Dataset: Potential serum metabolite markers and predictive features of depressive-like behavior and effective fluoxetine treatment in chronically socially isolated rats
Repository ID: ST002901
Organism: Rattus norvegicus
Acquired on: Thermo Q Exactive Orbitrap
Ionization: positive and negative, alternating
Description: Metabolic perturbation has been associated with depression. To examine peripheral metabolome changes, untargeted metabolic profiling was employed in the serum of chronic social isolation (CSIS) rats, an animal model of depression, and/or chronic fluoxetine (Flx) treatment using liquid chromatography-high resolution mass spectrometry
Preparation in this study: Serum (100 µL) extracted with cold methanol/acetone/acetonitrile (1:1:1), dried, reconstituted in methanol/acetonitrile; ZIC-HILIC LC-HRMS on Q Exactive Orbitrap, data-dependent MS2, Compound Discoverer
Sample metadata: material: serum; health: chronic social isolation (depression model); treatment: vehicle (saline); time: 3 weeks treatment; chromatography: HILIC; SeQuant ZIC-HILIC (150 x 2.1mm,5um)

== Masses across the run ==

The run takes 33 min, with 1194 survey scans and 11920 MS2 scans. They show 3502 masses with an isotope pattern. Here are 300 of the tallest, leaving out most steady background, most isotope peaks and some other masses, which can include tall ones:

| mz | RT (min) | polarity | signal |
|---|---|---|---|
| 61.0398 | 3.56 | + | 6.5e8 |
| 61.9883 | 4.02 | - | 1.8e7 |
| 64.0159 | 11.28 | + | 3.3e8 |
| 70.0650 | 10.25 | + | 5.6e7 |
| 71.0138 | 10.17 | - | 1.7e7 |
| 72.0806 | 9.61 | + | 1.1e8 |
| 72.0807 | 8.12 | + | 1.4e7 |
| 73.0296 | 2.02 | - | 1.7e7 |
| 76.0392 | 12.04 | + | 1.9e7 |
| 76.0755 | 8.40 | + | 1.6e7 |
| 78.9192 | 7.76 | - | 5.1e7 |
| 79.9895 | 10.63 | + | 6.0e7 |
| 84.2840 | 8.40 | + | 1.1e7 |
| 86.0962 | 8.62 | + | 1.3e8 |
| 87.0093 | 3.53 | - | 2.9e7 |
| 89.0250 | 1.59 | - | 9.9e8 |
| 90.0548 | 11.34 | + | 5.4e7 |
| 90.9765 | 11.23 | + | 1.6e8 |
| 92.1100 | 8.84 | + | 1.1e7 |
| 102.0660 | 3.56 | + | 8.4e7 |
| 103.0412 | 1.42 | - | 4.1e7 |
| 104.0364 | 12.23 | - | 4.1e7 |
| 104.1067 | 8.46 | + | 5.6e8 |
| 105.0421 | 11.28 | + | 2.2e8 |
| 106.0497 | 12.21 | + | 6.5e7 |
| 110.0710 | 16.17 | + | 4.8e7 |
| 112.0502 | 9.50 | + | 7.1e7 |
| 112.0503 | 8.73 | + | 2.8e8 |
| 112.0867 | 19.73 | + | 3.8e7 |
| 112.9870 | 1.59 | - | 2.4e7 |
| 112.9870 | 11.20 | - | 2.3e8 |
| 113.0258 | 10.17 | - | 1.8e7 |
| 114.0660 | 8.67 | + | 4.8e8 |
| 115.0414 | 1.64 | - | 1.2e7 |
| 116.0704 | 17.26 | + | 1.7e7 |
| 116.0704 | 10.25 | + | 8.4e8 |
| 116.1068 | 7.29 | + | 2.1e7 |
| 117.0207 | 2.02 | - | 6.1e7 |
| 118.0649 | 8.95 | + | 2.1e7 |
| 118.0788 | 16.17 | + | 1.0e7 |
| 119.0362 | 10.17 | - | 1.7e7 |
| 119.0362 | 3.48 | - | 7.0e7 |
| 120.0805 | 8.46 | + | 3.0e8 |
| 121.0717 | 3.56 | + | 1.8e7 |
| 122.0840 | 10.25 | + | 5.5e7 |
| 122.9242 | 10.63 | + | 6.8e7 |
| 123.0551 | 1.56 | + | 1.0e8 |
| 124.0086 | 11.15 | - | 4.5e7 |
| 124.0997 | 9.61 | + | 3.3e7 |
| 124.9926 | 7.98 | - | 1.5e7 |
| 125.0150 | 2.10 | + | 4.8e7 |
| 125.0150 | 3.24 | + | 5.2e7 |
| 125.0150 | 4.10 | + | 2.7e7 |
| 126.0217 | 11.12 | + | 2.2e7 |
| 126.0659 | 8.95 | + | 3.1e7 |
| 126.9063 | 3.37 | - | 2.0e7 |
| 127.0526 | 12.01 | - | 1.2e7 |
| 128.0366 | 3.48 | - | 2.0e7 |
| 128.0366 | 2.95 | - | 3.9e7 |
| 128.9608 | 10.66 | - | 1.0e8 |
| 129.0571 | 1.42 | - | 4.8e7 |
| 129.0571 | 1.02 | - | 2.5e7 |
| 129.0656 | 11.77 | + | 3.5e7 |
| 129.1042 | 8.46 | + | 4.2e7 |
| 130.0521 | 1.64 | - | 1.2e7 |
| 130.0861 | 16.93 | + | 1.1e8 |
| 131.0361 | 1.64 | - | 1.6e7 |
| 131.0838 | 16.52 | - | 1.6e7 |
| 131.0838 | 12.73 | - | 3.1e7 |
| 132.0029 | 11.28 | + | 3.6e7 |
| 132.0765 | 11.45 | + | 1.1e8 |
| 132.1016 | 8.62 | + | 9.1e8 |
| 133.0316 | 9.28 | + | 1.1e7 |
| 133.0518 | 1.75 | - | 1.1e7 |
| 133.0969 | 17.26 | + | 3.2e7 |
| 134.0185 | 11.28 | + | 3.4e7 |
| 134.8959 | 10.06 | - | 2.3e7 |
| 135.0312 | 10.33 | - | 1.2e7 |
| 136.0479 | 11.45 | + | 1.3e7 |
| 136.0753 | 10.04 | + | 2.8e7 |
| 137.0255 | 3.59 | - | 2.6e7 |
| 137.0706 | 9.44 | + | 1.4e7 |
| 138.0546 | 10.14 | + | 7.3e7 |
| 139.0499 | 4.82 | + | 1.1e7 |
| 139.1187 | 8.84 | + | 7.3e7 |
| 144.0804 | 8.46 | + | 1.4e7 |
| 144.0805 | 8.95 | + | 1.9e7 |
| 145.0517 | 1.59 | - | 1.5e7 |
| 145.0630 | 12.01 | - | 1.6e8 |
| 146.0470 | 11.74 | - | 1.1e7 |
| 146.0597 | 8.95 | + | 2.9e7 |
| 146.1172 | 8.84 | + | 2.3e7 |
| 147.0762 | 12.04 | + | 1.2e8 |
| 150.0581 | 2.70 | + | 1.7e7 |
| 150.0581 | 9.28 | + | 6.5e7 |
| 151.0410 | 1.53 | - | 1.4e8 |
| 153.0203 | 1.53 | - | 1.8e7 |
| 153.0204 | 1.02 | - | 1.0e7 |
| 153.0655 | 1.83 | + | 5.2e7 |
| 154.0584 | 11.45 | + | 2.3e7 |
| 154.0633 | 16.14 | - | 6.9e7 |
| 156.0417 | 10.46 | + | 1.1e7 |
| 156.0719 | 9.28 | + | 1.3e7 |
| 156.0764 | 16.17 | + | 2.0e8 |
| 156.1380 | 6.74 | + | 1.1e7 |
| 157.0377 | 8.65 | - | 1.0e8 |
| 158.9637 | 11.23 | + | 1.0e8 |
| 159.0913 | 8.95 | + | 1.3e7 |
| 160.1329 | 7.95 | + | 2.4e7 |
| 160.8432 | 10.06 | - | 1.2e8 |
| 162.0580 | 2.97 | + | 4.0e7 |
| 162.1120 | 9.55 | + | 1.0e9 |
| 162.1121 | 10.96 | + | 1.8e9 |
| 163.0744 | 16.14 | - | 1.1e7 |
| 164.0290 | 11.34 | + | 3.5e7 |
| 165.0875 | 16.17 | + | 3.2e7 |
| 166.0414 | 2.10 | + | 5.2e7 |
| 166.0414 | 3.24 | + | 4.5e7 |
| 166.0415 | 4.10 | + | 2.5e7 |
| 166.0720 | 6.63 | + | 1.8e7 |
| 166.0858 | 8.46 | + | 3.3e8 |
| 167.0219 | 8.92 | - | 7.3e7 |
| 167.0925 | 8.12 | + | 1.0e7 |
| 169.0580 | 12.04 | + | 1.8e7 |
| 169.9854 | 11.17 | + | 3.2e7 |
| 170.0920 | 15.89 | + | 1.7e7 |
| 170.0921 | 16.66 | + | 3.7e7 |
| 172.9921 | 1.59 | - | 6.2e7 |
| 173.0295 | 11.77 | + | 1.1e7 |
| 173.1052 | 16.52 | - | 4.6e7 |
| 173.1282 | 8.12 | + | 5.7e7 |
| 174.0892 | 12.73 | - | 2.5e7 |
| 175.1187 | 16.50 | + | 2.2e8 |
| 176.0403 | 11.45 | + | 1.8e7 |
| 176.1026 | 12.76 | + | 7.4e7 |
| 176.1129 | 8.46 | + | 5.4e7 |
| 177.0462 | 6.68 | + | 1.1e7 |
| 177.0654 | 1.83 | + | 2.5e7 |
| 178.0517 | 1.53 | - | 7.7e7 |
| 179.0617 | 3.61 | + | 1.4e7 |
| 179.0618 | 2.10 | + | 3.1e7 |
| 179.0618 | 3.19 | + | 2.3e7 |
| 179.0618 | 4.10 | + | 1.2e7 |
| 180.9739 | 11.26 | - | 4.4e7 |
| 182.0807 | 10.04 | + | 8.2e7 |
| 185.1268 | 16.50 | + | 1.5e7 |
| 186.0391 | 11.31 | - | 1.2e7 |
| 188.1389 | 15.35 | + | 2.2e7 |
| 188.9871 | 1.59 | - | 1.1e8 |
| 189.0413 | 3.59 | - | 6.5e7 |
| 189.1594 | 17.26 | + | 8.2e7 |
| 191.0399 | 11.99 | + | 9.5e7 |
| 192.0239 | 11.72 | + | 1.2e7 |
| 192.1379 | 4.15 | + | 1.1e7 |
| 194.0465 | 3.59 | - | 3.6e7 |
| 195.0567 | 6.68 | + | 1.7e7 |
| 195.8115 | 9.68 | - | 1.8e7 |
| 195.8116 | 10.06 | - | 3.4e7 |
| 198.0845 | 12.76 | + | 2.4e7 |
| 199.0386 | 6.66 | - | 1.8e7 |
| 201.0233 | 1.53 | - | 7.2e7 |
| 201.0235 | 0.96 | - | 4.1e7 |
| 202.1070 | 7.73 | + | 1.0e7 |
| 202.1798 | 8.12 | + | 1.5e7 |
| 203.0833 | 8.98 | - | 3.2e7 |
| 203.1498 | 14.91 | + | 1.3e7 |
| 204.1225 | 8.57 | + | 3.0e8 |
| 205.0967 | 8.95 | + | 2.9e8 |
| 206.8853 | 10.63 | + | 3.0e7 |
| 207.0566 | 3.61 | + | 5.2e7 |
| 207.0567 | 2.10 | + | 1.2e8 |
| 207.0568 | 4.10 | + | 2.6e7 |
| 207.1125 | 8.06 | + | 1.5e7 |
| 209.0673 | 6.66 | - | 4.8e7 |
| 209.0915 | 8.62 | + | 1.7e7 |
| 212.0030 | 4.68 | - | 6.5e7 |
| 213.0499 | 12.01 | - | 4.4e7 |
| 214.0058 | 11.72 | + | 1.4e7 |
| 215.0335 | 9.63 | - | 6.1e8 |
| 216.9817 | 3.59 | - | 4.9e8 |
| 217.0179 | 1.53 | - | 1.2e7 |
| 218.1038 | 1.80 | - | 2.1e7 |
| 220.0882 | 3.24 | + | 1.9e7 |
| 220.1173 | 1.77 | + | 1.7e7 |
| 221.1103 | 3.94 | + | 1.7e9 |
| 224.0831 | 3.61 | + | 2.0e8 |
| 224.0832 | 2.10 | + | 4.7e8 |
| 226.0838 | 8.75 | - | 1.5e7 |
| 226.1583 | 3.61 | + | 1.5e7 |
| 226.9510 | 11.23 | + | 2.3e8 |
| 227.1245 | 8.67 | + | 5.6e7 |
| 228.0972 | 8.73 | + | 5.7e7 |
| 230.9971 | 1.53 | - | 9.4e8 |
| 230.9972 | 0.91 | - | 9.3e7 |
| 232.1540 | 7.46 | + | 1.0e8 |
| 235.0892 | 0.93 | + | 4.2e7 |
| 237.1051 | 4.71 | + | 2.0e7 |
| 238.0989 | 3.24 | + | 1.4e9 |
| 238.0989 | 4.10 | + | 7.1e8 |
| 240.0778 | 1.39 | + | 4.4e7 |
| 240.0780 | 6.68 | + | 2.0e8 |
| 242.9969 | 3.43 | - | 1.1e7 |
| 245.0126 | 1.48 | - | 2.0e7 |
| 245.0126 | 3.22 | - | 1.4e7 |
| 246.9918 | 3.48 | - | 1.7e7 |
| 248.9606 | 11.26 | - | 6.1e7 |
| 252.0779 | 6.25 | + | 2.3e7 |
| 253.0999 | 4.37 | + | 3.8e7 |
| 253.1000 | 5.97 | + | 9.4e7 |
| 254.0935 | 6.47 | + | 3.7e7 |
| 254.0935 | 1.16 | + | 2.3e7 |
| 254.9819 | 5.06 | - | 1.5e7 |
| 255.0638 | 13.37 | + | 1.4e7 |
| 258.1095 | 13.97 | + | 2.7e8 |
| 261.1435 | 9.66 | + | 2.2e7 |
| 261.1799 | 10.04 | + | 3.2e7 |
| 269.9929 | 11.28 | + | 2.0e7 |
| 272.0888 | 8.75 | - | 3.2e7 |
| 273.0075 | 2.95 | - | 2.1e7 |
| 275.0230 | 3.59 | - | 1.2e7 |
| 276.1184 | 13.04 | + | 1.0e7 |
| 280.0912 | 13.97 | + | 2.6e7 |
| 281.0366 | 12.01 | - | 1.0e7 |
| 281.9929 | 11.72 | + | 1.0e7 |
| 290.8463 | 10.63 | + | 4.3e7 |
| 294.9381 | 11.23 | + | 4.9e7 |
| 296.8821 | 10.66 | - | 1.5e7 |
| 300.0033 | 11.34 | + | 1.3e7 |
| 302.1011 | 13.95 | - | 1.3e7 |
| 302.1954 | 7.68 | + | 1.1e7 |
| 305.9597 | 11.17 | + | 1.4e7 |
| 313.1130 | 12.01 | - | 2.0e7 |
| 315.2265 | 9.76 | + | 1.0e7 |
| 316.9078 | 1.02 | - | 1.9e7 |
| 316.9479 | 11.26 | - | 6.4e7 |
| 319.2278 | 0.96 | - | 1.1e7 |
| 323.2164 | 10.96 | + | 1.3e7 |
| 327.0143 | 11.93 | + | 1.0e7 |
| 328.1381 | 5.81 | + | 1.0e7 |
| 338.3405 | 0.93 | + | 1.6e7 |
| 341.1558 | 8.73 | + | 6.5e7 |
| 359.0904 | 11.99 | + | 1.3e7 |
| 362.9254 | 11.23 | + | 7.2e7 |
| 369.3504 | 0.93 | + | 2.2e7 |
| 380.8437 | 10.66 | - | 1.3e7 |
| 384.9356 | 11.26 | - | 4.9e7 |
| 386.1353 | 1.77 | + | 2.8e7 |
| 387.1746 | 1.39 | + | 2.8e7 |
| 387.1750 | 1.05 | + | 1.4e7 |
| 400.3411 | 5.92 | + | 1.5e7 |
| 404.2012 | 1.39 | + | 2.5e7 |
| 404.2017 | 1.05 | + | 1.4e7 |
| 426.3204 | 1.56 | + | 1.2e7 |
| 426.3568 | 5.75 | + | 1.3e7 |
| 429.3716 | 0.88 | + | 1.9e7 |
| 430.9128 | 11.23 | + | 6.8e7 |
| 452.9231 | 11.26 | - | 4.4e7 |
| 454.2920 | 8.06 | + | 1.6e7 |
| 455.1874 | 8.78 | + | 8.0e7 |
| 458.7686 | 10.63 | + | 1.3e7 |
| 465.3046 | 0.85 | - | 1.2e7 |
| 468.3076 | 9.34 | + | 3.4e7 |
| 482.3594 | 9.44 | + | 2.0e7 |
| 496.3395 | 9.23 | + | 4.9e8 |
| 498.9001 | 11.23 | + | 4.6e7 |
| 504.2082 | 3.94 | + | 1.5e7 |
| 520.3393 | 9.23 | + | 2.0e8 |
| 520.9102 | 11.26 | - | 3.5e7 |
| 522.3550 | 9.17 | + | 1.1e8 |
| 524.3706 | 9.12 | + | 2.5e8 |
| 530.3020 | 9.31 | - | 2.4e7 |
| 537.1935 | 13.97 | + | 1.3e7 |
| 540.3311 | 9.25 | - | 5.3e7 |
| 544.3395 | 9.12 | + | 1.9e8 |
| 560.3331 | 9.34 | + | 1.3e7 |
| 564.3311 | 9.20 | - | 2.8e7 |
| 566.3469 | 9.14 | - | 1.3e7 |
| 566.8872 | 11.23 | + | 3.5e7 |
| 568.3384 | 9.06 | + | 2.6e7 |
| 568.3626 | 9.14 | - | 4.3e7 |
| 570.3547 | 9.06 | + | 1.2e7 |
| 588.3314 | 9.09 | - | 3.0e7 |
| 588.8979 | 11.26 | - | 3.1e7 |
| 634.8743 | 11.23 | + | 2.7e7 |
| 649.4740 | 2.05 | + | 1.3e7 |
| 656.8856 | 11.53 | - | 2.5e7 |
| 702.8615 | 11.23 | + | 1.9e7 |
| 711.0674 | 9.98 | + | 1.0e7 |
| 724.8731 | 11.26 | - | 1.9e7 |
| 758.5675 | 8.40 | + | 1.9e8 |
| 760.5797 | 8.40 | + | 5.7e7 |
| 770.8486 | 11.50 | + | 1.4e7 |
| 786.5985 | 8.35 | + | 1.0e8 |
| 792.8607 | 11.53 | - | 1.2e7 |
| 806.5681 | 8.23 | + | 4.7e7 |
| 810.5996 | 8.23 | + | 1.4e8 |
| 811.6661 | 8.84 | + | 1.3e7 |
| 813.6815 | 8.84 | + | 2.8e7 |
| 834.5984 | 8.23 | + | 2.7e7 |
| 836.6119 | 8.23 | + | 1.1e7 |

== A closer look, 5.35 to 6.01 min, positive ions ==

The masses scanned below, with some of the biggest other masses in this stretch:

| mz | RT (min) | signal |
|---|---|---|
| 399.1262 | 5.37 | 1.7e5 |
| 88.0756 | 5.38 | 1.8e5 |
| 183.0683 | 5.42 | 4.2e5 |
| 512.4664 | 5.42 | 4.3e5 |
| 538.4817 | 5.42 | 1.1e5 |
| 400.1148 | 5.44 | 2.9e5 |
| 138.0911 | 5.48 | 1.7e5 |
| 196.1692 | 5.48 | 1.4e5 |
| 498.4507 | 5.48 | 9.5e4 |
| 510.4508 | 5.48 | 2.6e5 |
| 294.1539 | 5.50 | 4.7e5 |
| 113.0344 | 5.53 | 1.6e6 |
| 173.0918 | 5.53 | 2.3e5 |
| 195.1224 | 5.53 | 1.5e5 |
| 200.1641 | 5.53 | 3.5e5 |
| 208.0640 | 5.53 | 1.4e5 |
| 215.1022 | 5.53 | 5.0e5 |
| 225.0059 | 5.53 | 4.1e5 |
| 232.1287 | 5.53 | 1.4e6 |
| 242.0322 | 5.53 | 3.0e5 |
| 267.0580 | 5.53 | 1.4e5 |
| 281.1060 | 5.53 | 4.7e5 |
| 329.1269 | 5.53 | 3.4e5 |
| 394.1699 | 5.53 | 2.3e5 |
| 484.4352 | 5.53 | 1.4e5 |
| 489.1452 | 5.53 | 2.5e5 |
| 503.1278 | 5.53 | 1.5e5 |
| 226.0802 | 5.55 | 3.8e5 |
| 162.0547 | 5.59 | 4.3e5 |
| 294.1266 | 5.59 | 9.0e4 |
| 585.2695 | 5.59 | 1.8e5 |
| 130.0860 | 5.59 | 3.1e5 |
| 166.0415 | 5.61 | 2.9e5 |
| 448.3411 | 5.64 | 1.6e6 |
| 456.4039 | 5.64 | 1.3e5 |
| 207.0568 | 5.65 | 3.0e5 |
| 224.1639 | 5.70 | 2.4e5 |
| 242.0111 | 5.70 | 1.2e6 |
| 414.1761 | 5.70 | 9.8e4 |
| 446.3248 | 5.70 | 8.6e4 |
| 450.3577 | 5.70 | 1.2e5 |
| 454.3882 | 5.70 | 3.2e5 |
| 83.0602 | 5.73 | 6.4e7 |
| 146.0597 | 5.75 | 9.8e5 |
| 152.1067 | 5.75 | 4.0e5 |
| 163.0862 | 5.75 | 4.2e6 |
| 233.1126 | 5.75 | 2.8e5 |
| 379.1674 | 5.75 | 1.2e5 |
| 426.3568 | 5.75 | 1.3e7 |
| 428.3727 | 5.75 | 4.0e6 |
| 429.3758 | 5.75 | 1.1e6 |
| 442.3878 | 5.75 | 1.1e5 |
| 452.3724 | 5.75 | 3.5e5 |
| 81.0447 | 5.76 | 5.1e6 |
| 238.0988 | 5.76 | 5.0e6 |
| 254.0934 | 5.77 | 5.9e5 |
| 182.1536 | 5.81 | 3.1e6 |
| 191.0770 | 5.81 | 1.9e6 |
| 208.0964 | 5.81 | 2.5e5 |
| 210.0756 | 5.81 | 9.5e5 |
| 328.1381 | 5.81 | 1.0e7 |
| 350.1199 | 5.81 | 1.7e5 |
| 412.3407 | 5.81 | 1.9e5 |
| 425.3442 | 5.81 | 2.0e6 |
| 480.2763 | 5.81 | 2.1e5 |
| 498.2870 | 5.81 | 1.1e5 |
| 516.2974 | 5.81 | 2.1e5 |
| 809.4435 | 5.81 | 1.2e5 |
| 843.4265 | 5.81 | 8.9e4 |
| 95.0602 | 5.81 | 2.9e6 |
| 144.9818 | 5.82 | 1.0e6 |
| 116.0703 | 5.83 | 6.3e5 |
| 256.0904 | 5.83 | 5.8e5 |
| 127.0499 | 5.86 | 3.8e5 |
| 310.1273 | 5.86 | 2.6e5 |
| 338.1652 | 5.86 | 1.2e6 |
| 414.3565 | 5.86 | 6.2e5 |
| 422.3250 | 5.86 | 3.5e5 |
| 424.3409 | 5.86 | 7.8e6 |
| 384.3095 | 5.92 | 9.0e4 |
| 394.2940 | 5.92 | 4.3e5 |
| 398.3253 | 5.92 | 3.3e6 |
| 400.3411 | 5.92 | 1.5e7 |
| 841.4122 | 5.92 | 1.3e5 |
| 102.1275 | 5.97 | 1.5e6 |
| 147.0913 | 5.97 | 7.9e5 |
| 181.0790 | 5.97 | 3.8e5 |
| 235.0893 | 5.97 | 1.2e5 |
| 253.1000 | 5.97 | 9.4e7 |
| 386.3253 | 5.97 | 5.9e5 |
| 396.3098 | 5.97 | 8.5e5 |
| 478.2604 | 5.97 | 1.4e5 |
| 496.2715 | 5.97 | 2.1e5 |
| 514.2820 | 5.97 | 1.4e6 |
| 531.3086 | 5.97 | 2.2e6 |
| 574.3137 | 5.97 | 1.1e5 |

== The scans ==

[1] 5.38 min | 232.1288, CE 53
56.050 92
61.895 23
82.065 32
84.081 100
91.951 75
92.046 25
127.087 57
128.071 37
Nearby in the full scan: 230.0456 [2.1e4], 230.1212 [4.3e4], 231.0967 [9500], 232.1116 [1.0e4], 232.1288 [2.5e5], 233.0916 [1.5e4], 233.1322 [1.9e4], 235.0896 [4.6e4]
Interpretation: Likely formula C9H17N3O4 ([M+H]+, ion C9H18N3O4+).
Candidates, with the chance of each: N-acetylhomocitrulline, CC(=O)NC(CCCCNC(N)=O)C(=O)O as [M+H]+, p=0.35 | N6-[(2-Propynyloxy)carbonyl]-lysine, C#COC(=O)NCCCCC(N)C(=O)O as [M+NH4]+, p=0.03 | other, p=0.62
Fragment ions: 128.071 C6H10NO2+ | 127.087 C6H11N2O+ | 84.081 C5H10N+ | 82.065 C5H8N+ | 56.050 C3H6N+

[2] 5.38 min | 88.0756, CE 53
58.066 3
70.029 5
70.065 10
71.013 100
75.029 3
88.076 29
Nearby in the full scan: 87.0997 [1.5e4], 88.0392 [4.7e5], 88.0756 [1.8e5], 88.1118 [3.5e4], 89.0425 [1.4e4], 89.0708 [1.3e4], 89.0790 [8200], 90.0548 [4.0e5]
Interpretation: Likely formula C4H9NO ([M+H]+, ion C4H10NO+). Much of the strong signal is not assigned to this ion. The spectrum may be mixed.

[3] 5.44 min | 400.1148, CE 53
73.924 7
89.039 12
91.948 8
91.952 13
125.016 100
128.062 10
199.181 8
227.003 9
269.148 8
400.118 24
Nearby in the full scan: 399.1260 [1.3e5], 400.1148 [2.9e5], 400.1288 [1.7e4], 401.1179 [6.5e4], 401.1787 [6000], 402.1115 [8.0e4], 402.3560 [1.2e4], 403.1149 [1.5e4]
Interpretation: Formula: undetermined. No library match.

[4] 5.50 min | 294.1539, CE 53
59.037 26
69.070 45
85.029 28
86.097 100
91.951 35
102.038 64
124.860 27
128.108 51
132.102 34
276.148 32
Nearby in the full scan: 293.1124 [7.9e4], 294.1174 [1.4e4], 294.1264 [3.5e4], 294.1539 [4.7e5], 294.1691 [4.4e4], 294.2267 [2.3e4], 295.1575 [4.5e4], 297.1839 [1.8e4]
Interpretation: Likely formula C12H23NO7 ([M+H]+, ion C12H24NO7+).
Fragment ions: 132.102 C6H14NO2+ | 128.108 C7H14NO+ | 86.097 C5H12N+ | 85.029 C4H5O2+ | 69.070 C5H9+

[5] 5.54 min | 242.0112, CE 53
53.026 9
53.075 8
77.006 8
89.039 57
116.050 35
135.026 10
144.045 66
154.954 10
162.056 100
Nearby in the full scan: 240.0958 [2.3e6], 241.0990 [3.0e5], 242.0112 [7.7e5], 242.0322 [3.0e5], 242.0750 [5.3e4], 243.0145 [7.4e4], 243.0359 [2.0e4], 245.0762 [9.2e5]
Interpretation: Likely formula C9H7NO5S ([M+H]+, ion C9H8NO5S+).
Candidates for C9H7NO5S [M+H]+, with the chance of each: 2,8-Quinolinediol 2-sulfate, O=S(=O)(O)Oc1ccc2cccc(O)c2n1, p=0.07 | O=S(=O)(O)Oc1cc(O)c2ccccc2n1 (in silico), p=0.04 | other, p=0.89
Fragment ions: 162.056 C9H8NO2+ loss of SO3 | 144.045 C9H6NO+ loss of H2O4S | 135.026 C8H7S+ | 116.050 C8H6N+ | 89.039 C7H5+

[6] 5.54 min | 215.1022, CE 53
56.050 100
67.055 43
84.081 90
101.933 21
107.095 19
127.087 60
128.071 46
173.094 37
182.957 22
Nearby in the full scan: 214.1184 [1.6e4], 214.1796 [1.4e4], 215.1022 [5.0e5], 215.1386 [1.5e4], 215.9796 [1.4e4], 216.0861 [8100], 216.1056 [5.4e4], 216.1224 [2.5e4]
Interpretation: Composition C9H15N2O4+; not identified further.
Fragment ions: 173.094 C7H13N2O3+ loss of C2H2O | 128.071 C6H10NO2+ loss of C3H5NO2 | 127.087 C6H11N2O+ loss of C3H4O3 | 84.081 C5H10N+ | 67.055 C5H7+ | 56.050 C3H6N+

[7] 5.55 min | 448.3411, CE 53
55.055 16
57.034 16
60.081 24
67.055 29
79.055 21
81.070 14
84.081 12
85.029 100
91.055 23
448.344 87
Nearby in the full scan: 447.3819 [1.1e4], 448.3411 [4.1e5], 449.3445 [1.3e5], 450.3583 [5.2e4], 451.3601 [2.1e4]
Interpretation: Level 3: C27H45NO4 | [M+H]+ | CAR 20:4 or isomer.
Fragment ions: 448.344 C27H46NO4+ precursor | 91.055 C7H7+ | 85.029 C4H5O2+ | 84.081 C5H10N+ | 81.070 C6H9+ | 79.055 C6H7+ | 67.055 C5H7+ | 60.081 C3H10N+ | 57.034 C3H5O+ | 55.055 C4H7+

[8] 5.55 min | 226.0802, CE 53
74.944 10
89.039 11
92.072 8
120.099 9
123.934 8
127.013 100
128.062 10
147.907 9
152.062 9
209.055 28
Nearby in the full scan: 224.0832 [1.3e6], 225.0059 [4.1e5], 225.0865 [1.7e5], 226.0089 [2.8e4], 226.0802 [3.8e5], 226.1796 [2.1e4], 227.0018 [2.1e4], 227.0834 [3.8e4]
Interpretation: Composition C12H15ClNO+; not identified further. The selected precursor is its M+2 isotope peak.

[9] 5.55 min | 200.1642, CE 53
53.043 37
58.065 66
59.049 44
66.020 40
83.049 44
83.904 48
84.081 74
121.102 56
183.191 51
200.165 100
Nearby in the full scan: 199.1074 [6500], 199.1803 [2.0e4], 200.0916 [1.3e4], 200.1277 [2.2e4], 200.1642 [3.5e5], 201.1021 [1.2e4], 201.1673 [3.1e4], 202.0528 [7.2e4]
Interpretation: Tentative composition C11H22NO2+.
Fragment ions: 200.165 C11H22NO2+ precursor | 121.102 C9H13+ | 84.081 C5H10N+ | 83.049 C5H7O+ | 59.049 C3H7O+ | 58.065 C3H8N+

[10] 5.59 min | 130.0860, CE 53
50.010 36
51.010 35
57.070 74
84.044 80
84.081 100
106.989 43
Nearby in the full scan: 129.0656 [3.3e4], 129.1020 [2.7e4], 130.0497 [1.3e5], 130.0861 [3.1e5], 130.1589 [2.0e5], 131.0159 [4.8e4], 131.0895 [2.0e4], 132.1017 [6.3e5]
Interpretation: Likely formula C6H11NO2 ([M+H]+, ion C6H12NO2+). The spectrum may be mixed.
Candidates for C6H11NO2 [M+H]+, with the chance of each: Pipecolic acid, O=C(O)C1CCCCN1, p=0.20 | cycloleucine, NC1(C(=O)O)CCCC1, p=0.04 | 2-imino-3-methylpentanoic acid, CCC(C)C(=N)C(=O)O, p=0.04 | N-(2-methylpropyl)-2-oxoacetamide, CC(C)CNC(=O)C=O, p=0.03 | other, p=0.69
Fragment ions: 84.081 C5H10N+ loss of CH2O2 | 84.044 C4H6NO+ loss of C2H6O | 57.070 C4H9+ loss of C2H3NO2 | 51.010 C3HN+•

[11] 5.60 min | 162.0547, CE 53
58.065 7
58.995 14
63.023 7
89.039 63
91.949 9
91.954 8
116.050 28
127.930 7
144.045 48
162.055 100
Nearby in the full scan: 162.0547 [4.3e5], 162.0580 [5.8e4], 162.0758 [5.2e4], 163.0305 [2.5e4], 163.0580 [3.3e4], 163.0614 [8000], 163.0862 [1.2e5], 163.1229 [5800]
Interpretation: Composition C9H8NO2+; not identified further.
Fragment ions: 162.055 C9H8NO2+ precursor | 144.045 C9H6NO+ loss of H2O | 116.050 C8H6N+ loss of CH2O2 | 89.039 C7H5+ loss of C2H3NO2 | 63.023 C5H3+ loss of C4H5NO2

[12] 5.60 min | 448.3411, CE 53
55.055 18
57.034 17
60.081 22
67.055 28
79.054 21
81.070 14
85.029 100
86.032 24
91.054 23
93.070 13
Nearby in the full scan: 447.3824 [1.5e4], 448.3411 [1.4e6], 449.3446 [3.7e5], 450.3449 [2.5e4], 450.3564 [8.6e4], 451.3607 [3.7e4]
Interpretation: Tentative: CAR 20:4 (C27H45NO4, [M+H]+).
Fragment ions: 93.070 C7H9+ | 91.054 C7H7+ | 85.029 C4H5O2+ | 81.070 C6H9+ | 79.054 C6H7+ | 67.055 C5H7+ | 60.081 C3H10N+ | 57.034 C3H5O+ | 55.055 C4H7+

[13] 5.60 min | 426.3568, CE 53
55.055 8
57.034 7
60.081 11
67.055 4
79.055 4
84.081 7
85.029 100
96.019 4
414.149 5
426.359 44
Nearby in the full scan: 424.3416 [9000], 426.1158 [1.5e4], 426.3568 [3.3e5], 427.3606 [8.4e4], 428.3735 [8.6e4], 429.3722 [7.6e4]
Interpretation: [M+H]+ of C25H47NO4. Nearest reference: CAR 18:1; the fit is partial.
Fragment ions: 426.359 C25H48NO4+ precursor | 85.029 C4H5O2+ | 67.055 C5H7+ | 60.081 C3H10N+ | 57.034 C3H5O+ | 55.055 C4H7+

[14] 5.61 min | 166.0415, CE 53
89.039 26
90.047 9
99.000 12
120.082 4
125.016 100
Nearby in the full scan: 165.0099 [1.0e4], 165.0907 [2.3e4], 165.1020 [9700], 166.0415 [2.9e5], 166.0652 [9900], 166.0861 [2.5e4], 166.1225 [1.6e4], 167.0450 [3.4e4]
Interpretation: Composition C9H9ClN+; not identified further. Likely class: Benzene and substituted derivatives.
Fragment ions: 125.016 C7H6Cl+ loss of C2H3N | 99.000 C5H4Cl+ loss of C4H5N | 89.039 C7H5+ loss of C2H4ClN

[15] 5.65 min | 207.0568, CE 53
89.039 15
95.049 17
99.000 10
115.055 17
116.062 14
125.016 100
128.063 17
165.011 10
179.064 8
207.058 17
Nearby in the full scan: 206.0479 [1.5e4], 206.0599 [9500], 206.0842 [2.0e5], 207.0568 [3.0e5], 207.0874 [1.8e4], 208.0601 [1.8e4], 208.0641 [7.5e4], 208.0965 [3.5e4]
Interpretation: Composition C12H12ClO+; not identified further.
Fragment ions: 207.058 C12H12ClO+ precursor | 179.064 C11H12Cl+ loss of CO | 165.011 C9H6ClO+ loss of C3H6 | 128.063 C10H8+• | 125.016 C7H6Cl+ loss of C5H6O | 116.062 C9H8+• | 115.055 C9H7+ loss of C3H5ClO | 99.000 C5H4Cl+ | 95.049 C6H7O+ | 89.039 C7H5+

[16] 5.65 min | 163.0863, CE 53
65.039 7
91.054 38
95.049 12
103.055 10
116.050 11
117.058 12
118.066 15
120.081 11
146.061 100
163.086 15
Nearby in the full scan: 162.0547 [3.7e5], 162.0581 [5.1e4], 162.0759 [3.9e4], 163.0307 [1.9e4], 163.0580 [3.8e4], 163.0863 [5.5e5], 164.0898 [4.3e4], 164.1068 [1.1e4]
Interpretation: Composition C9H11N2O+; not identified further.
Fragment ions: 163.086 C9H11N2O+ precursor | 146.061 C9H8NO+ loss of NH3 | 120.081 C8H10N+ loss of HNCO | 118.066 C8H8N+ loss of CH3NO | 117.058 C8H7N+• | 116.050 C8H6N+ loss of CH5NO | 103.055 C8H7+ loss of CH4N2O | 95.049 C6H7O+ loss of C3H4N2 | 91.054 C7H7+ loss of C2H4N2O | 65.039 C5H5+ loss of C4H6N2O

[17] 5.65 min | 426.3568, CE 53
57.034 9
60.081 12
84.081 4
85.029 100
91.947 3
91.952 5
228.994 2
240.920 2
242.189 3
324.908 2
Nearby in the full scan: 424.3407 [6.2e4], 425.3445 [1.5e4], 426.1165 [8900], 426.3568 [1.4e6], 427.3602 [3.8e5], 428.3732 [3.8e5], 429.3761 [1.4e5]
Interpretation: Probably CAR 18:1, C25H48NO4, as [M]+.
Fragment ions: 85.029 C4H5O2+ | 60.081 C3H10N+ | 57.034 C3H5O+

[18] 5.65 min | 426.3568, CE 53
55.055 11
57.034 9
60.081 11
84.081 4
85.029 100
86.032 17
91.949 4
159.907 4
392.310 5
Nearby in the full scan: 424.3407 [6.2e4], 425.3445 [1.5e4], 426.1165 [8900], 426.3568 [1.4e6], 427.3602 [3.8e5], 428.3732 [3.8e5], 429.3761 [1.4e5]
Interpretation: Composition C25H48NO4+; not identified further.
Fragment ions: 85.029 C4H5O2+ | 60.081 C3H10N+ | 57.034 C3H5O+ | 55.055 C4H7+

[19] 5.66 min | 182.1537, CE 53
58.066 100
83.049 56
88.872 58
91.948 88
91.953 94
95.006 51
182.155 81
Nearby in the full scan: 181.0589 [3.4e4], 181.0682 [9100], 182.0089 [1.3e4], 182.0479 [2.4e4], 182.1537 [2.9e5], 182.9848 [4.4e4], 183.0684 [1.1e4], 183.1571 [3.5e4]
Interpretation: Tentative composition C11H20NO+. Much of the strong signal is not assigned to this ion.

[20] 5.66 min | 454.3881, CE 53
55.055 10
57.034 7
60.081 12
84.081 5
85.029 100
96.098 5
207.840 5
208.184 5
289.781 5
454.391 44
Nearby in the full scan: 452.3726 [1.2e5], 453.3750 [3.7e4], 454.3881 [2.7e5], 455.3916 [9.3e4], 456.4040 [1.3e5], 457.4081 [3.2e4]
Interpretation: Composition C27H52NO4+; not identified further. Likely class: Fatty Acyls.
Fragment ions: 454.391 C27H52NO4+ precursor | 85.029 C4H5O2+ | 84.081 C5H10N+ | 60.081 C3H10N+ | 57.034 C3H5O+ | 55.055 C4H7+

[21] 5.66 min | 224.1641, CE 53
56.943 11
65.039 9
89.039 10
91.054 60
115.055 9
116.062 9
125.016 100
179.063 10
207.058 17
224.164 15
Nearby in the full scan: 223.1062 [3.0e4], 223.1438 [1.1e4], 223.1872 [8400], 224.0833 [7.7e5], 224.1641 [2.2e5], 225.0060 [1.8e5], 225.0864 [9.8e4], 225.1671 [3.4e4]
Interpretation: Tentative composition C13H22NO2+. Much of the strong signal is not assigned to this ion. The spectrum may be mixed.

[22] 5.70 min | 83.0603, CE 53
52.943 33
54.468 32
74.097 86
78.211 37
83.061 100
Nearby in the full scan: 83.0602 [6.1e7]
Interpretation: Composition C4H7N2+; not identified further. A better scan would help confirm this. Much of the strong signal is not assigned to this ion.

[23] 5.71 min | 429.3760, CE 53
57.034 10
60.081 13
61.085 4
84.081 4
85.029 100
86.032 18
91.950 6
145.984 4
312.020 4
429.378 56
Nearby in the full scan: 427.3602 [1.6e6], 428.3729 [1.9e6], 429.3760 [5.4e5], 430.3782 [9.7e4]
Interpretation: Formula: undetermined. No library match.

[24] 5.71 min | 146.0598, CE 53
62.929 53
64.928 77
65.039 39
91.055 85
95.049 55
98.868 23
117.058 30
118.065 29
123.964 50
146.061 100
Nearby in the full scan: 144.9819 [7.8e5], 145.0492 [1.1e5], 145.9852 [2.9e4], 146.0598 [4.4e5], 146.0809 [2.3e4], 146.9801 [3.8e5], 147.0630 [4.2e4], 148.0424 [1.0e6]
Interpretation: Composition C9H8NO+; not identified further.

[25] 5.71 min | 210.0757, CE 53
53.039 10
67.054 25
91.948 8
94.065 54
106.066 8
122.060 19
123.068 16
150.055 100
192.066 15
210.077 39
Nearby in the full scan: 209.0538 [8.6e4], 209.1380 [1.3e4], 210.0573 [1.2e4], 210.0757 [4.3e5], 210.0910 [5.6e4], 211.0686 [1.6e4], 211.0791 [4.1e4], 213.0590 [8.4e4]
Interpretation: Likely formula C10H11NO4 ([M+H]+, ion C10H12NO4+).
Candidates for C10H11NO4 [M+H]+, with the chance of each: (4-formyl-5-hydroxy-6-methyl-3-pyridinyl)methyl acetate, CC(=O)OCc1cnc(C)c(O)c1C=O (in silico), p=0.17 | 3-(4-formyl-5-hydroxy-6-methyl-3-pyridinyl)propanoic acid, Cc1ncc(CCC(=O)O)c(C=O)c1O, p=0.05 | other, p=0.78
Fragment ions: 210.077 C10H12NO4+ precursor | 192.066 C10H10NO3+ loss of H2O | 150.055 C8H8NO2+ loss of C2H4O2 | 123.068 C7H9NO+• | 122.060 C7H8NO+ loss of C3H4O3 | 106.066 C7H8N+ | 94.065 C6H8N+ | 67.054 C5H7+ | 53.039 C4H5+

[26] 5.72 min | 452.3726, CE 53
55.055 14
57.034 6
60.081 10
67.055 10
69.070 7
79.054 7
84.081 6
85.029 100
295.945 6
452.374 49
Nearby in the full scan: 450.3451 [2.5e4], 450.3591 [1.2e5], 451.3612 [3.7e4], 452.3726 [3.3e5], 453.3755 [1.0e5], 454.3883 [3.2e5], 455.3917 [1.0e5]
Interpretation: Composition C27H50NO4+; not identified further. Likely class: Fatty Acyls.
Fragment ions: 452.374 C27H50NO4+ precursor | 85.029 C4H5O2+ | 84.081 C5H10N+ | 79.054 C6H7+ | 69.070 C5H9+ | 67.055 C5H7+ | 60.081 C3H10N+ | 57.034 C3H5O+ | 55.055 C4H7+

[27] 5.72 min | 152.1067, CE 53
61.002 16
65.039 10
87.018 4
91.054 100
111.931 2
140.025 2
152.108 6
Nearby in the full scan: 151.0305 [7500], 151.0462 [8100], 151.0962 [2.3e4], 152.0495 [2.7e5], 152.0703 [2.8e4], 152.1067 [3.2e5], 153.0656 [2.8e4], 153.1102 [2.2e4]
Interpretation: Composition C9H14NO+; not identified further.
Fragment ions: 152.108 C9H14NO+ precursor | 91.054 C7H7+ loss of C2H7NO | 65.039 C5H5+ loss of C4H9NO

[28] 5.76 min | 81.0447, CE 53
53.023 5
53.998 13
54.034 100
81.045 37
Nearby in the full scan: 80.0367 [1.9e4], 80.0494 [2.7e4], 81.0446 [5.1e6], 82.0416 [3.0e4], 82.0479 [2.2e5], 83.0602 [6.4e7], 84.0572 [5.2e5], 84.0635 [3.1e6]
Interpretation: Likely formula C4H4N2 ([M+H]+, ion C4H5N2+).
Candidates for C4H4N2 [M+H]+, with the chance of each: Pyrazine, c1cnccn1, p=0.27 | Pyrimidine, c1cncnc1, p=0.08 | Pyridazine, c1ccnnc1, p=0.07 | cyclobut-3-ene-1,2-diimine, N=c1ccc1=N, p=0.05 | other, p=0.53
Fragment ions: 81.045 C4H5N2+ precursor | 54.034 C3H4N+ loss of HCN

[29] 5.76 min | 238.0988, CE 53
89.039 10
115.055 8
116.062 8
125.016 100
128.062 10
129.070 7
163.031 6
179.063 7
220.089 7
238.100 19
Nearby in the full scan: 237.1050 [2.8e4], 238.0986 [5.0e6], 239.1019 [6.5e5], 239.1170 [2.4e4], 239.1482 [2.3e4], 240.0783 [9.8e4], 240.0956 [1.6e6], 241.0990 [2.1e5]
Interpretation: Ketamine, C13H16ClNO, [M+H]+, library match (level 2). SMILES C1CCCC(NC)(c2ccccc2Cl)C1=O.
Fragment ions: 238.100 C13H17ClNO+ precursor | 163.031 C10H8Cl+ loss of C3H9NO | 129.070 C10H9+ | 128.062 C10H8+• | 125.016 C7H6Cl+ chlorobenzyl | 115.055 C9H7+ | 89.039 C7H5+

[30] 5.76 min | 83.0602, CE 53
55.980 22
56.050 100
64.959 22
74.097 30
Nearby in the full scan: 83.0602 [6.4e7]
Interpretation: Likely formula C4H6N2 ([M+H]+, ion C4H7N2+).
Candidates for C4H6N2 [M+H]+, with the chance of each: Fomepizole, Cc1cn[nH]c1, p=0.41 | 1-Methylimidazole, Cn1ccnc1, p=0.12 | 4-methylimidazole, Cc1cnc[nH]1, p=0.06 | other, p=0.41
Fragment ions: 56.050 C3H6N+ loss of HCN

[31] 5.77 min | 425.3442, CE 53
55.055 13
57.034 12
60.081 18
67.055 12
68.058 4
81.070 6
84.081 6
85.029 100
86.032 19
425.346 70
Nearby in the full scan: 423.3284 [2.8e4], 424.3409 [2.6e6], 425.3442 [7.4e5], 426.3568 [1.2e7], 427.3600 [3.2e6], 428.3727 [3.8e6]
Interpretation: Composition C25H46NO4+; not identified further. The selected precursor is its M+1 isotope peak.

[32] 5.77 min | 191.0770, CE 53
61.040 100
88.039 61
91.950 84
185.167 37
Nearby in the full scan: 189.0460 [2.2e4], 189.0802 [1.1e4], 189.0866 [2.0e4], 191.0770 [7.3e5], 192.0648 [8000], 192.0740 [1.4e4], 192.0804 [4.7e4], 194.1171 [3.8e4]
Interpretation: Tentative composition C5H11N4O4+.
Fragment ions: 88.039 C3H6NO2+

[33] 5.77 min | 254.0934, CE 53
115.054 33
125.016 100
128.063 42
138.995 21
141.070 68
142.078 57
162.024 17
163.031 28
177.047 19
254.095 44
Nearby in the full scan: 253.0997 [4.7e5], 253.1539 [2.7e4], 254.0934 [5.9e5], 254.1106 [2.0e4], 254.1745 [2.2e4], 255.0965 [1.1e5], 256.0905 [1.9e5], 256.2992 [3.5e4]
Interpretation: Likely formula C13H16ClNO2 ([M+H]+, ion C13H17ClNO2+).
Candidates for C13H16ClNO2 [M+H]+, with the chance of each: Cyclohexanone, 2-(2-chlorophenyl)-6-hydroxy-2-(methylamino), CNC1(c2ccccc2Cl)CCCC(O)C1=O, p=0.29 | CNC1(c2ccccc2Cl)CCC(O)CC1=O, p=0.11 | 4-Hydroxyketamine, CNC1(c2ccccc2Cl)CC(O)CCC1=O, p=0.10 | other, p=0.50
Fragment ions: 254.095 C13H17ClNO2+ precursor | 177.047 C11H10Cl+ loss of C2H7NO2 | 163.031 C10H8Cl+ loss of C3H9NO2 | 162.024 C10H7Cl+• | 142.078 C11H10+• | 141.070 C11H9+ | 138.995 C7H4ClO+ | 128.063 C10H8+• | 125.016 C7H6Cl+ | 115.054 C9H7+

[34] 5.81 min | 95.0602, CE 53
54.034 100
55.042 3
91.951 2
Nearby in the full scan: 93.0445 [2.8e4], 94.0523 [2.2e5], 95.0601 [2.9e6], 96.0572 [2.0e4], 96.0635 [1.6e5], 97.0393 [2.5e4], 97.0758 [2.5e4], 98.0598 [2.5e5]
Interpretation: Composition C5H7N2+; not identified further.
Fragment ions: 54.034 C3H4N+ loss of C2H3N

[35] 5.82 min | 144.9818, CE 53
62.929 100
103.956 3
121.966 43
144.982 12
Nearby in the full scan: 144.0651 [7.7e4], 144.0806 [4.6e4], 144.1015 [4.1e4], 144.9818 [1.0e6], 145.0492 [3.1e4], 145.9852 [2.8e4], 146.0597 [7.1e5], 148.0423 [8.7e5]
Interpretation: Reads as inorganic or metal-containing ion.

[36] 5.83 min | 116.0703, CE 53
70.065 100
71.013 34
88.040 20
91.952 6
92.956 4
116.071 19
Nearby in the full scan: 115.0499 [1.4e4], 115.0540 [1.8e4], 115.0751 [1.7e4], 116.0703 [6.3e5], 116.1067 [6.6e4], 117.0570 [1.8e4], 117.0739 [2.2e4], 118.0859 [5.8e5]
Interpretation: Likely formula C5H9NO2 ([M+H]+, ion C5H10NO2+).
Candidates for C5H9NO2 [M+H]+, with the chance of each: Proline, O=C(O)C1CCCN1, p=0.41 | other, p=0.59
Fragment ions: 116.071 C5H10NO2+ precursor | 88.040 C3H6NO2+ loss of C2H4 | 71.013 C3H3O2+ loss of C2H7N | 70.065 C4H8N+ loss of CH2O2

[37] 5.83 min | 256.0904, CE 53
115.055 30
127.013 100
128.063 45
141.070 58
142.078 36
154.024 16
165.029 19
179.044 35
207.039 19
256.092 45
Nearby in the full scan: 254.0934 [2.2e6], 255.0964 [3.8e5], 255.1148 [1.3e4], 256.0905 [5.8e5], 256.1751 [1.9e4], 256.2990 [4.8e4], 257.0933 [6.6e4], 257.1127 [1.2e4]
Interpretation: Tentative composition C13H17ClNO2+. The selected precursor is its M+2 isotope peak.

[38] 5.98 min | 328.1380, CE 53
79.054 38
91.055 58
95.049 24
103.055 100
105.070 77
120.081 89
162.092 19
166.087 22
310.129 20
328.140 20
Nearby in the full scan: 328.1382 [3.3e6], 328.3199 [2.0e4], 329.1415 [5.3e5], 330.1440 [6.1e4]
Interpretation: Likely formula C15H21NO7 ([M+H]+, ion C15H22NO7+).
Candidates for C15H21NO7 [M+H]+, with the chance of each: O=CC(NC(Cc1ccccc1)C(=O)O)C(O)C(O)C(O)CO, p=0.13 | O=C(O)C(Cc1ccccc1)NC1OC(CO)C(O)C(O)C1O (in silico), p=0.05 | other, p=0.82
Fragment ions: 328.140 C15H22NO7+ precursor | 310.129 C15H20NO6+ loss of H2O | 166.087 C9H12NO2+ | 162.092 C10H12NO+ | 120.081 C8H10N+ | 105.070 C8H9+ | 103.055 C8H7+ | 95.049 C6H7O+ | 91.055 C7H7+ | 79.054 C6H7+

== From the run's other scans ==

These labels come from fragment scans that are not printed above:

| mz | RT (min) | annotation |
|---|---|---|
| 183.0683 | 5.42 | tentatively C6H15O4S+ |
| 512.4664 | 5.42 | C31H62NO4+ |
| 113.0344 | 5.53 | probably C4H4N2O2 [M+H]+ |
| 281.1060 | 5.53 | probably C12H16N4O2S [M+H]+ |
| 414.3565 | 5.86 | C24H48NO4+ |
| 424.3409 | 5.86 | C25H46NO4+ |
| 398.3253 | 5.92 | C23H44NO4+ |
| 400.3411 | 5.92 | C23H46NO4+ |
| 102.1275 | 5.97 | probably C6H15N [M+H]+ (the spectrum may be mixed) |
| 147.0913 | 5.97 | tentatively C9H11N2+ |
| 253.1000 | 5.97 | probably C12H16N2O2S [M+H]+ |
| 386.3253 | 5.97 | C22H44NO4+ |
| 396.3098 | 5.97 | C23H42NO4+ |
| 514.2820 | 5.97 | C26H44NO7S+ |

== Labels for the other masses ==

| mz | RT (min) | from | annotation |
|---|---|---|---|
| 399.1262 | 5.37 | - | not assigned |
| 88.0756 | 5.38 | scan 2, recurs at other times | probably C4H9NO [M+H]+ (the spectrum may be mixed) (perhaps background, or a peak's tail) |
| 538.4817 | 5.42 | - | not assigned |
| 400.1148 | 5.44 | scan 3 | not assigned |
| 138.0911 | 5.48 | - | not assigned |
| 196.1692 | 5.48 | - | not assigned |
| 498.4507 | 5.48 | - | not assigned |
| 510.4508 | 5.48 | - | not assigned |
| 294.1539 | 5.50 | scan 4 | probably C12H23NO7 [M+H]+ |
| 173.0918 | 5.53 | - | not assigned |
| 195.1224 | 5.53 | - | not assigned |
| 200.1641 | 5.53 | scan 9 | tentatively C11H22NO2+ |
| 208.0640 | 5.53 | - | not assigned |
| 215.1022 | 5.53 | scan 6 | C9H15N2O4+ |
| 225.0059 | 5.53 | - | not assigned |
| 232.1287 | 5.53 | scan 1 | probably C9H17N3O4 [M+H]+ |
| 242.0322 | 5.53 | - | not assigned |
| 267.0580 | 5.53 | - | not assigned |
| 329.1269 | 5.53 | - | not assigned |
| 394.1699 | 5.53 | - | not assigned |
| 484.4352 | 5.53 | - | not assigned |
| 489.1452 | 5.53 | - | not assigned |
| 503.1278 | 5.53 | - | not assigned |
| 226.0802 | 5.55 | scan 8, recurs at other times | perhaps an isotope peak of C12H15ClNO+ (perhaps background, or a peak's tail) |
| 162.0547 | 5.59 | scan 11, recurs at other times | C9H8NO2+ (perhaps background, or a peak's tail) |
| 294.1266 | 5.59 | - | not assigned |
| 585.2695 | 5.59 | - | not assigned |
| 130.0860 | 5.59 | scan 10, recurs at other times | probably C6H11NO2 [M+H]+ (the spectrum may be mixed) (perhaps background, or a peak's tail) |
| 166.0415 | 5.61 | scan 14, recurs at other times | C9H9ClN+ (perhaps background, or a peak's tail) |
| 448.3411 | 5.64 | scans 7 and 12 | tentatively CAR 20:4 or an isomer, C27H45NO4 [M+H]+ |
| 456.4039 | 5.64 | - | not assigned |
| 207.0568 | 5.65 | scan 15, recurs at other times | C12H12ClO+ (perhaps background, or a peak's tail) |
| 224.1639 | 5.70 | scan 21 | tentatively C13H22NO2+ (the spectrum may be mixed) |
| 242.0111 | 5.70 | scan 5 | probably C9H7NO5S [M+H]+ |
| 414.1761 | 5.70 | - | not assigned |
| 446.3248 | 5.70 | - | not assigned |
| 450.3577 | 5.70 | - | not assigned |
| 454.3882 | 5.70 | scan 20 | C27H52NO4+ |
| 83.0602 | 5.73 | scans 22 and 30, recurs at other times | probably C4H6N2 [M+H]+ (perhaps background, or a peak's tail) |
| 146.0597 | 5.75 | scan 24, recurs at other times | probably C9H8NO+ (perhaps background, or a peak's tail) |
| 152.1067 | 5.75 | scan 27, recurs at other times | C9H14NO+ (perhaps background, or a peak's tail) |
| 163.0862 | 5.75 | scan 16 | C9H11N2O+ |
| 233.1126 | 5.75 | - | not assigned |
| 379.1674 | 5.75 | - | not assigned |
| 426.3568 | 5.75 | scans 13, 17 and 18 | likely CAR 18:1, C25H48NO4 [M]+ |
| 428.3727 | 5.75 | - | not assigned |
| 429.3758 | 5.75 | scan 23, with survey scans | probably an isotope peak of 428.3727 |
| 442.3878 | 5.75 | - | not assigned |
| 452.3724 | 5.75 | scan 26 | C27H50NO4+ |
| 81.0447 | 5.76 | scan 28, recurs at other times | probably C4H4N2 [M+H]+ (perhaps background, or a peak's tail) |
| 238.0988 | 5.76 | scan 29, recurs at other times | putatively Ketamine, C13H16ClNO [M+H]+ (perhaps background, or a peak's tail) |
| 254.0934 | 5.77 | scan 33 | probably C13H16ClNO2 [M+H]+ |
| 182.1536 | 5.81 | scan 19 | tentatively C11H20NO+ (the spectrum may be mixed) |
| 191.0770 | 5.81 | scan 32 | tentatively C5H11N4O4+ |
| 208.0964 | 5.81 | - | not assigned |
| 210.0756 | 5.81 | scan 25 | probably C10H11NO4 [M+H]+ |
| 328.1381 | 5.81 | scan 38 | probably C15H21NO7 [M+H]+ |
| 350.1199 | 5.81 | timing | probably [M+Na]+ of the molecule that gives 328.1381 (C15H21NO7) |
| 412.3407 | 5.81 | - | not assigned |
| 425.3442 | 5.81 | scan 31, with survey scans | probably an isotope peak of 424.3409 |
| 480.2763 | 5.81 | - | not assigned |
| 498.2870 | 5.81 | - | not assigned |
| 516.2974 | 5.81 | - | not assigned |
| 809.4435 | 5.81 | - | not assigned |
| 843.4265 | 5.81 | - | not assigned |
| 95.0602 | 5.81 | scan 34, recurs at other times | C5H7N2+ (perhaps background, or a peak's tail) |
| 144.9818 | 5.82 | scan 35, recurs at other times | probably an inorganic or metal-containing ion (perhaps background, or a peak's tail) |
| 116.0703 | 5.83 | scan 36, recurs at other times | probably C5H9NO2 [M+H]+ (perhaps background, or a peak's tail) |
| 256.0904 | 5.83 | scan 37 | perhaps an isotope peak of C13H17ClNO2+ |
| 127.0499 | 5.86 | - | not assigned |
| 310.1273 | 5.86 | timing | probably [M+H-H2O]+ of the molecule that gives 328.1381 (C15H21NO7) |
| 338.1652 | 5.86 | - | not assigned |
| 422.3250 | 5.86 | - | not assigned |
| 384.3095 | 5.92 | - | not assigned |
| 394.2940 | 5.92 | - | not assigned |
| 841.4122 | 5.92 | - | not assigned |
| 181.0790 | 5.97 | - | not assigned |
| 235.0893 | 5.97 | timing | probably [M+H-H2O]+ of the molecule that gives 253.1000 (C12H16N2O2S) |
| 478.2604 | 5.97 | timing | probably [M+H-2H2O]+ of the molecule that gives 514.2820 (C26H43NO7S) |
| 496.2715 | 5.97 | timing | probably [M+H-H2O]+ of the molecule that gives 514.2820 (C26H43NO7S) |
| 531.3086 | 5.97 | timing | probably [M+NH4]+ of the molecule that gives 514.2820 (C26H43NO7S) |
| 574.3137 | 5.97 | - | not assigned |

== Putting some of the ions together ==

- At 5.81 min, 3 masses probably come from one molecule, C15H21NO7: 328.1381 [M+H]+, 350.1199 [M+Na]+ and 310.1273 [M+H-H2O]+.
- At 5.97 min, 2 masses probably come from one molecule, C12H16N2O2S: 253.1000 [M+H]+ and 235.0893 [M+H-H2O]+.
- At 5.97 min, 4 masses probably come from one molecule, C26H43NO7S: 514.2820 [M+H]+, 531.3086 [M+NH4]+, 496.2715 [M+H-H2O]+ and 478.2604 [M+H-2H2O]+.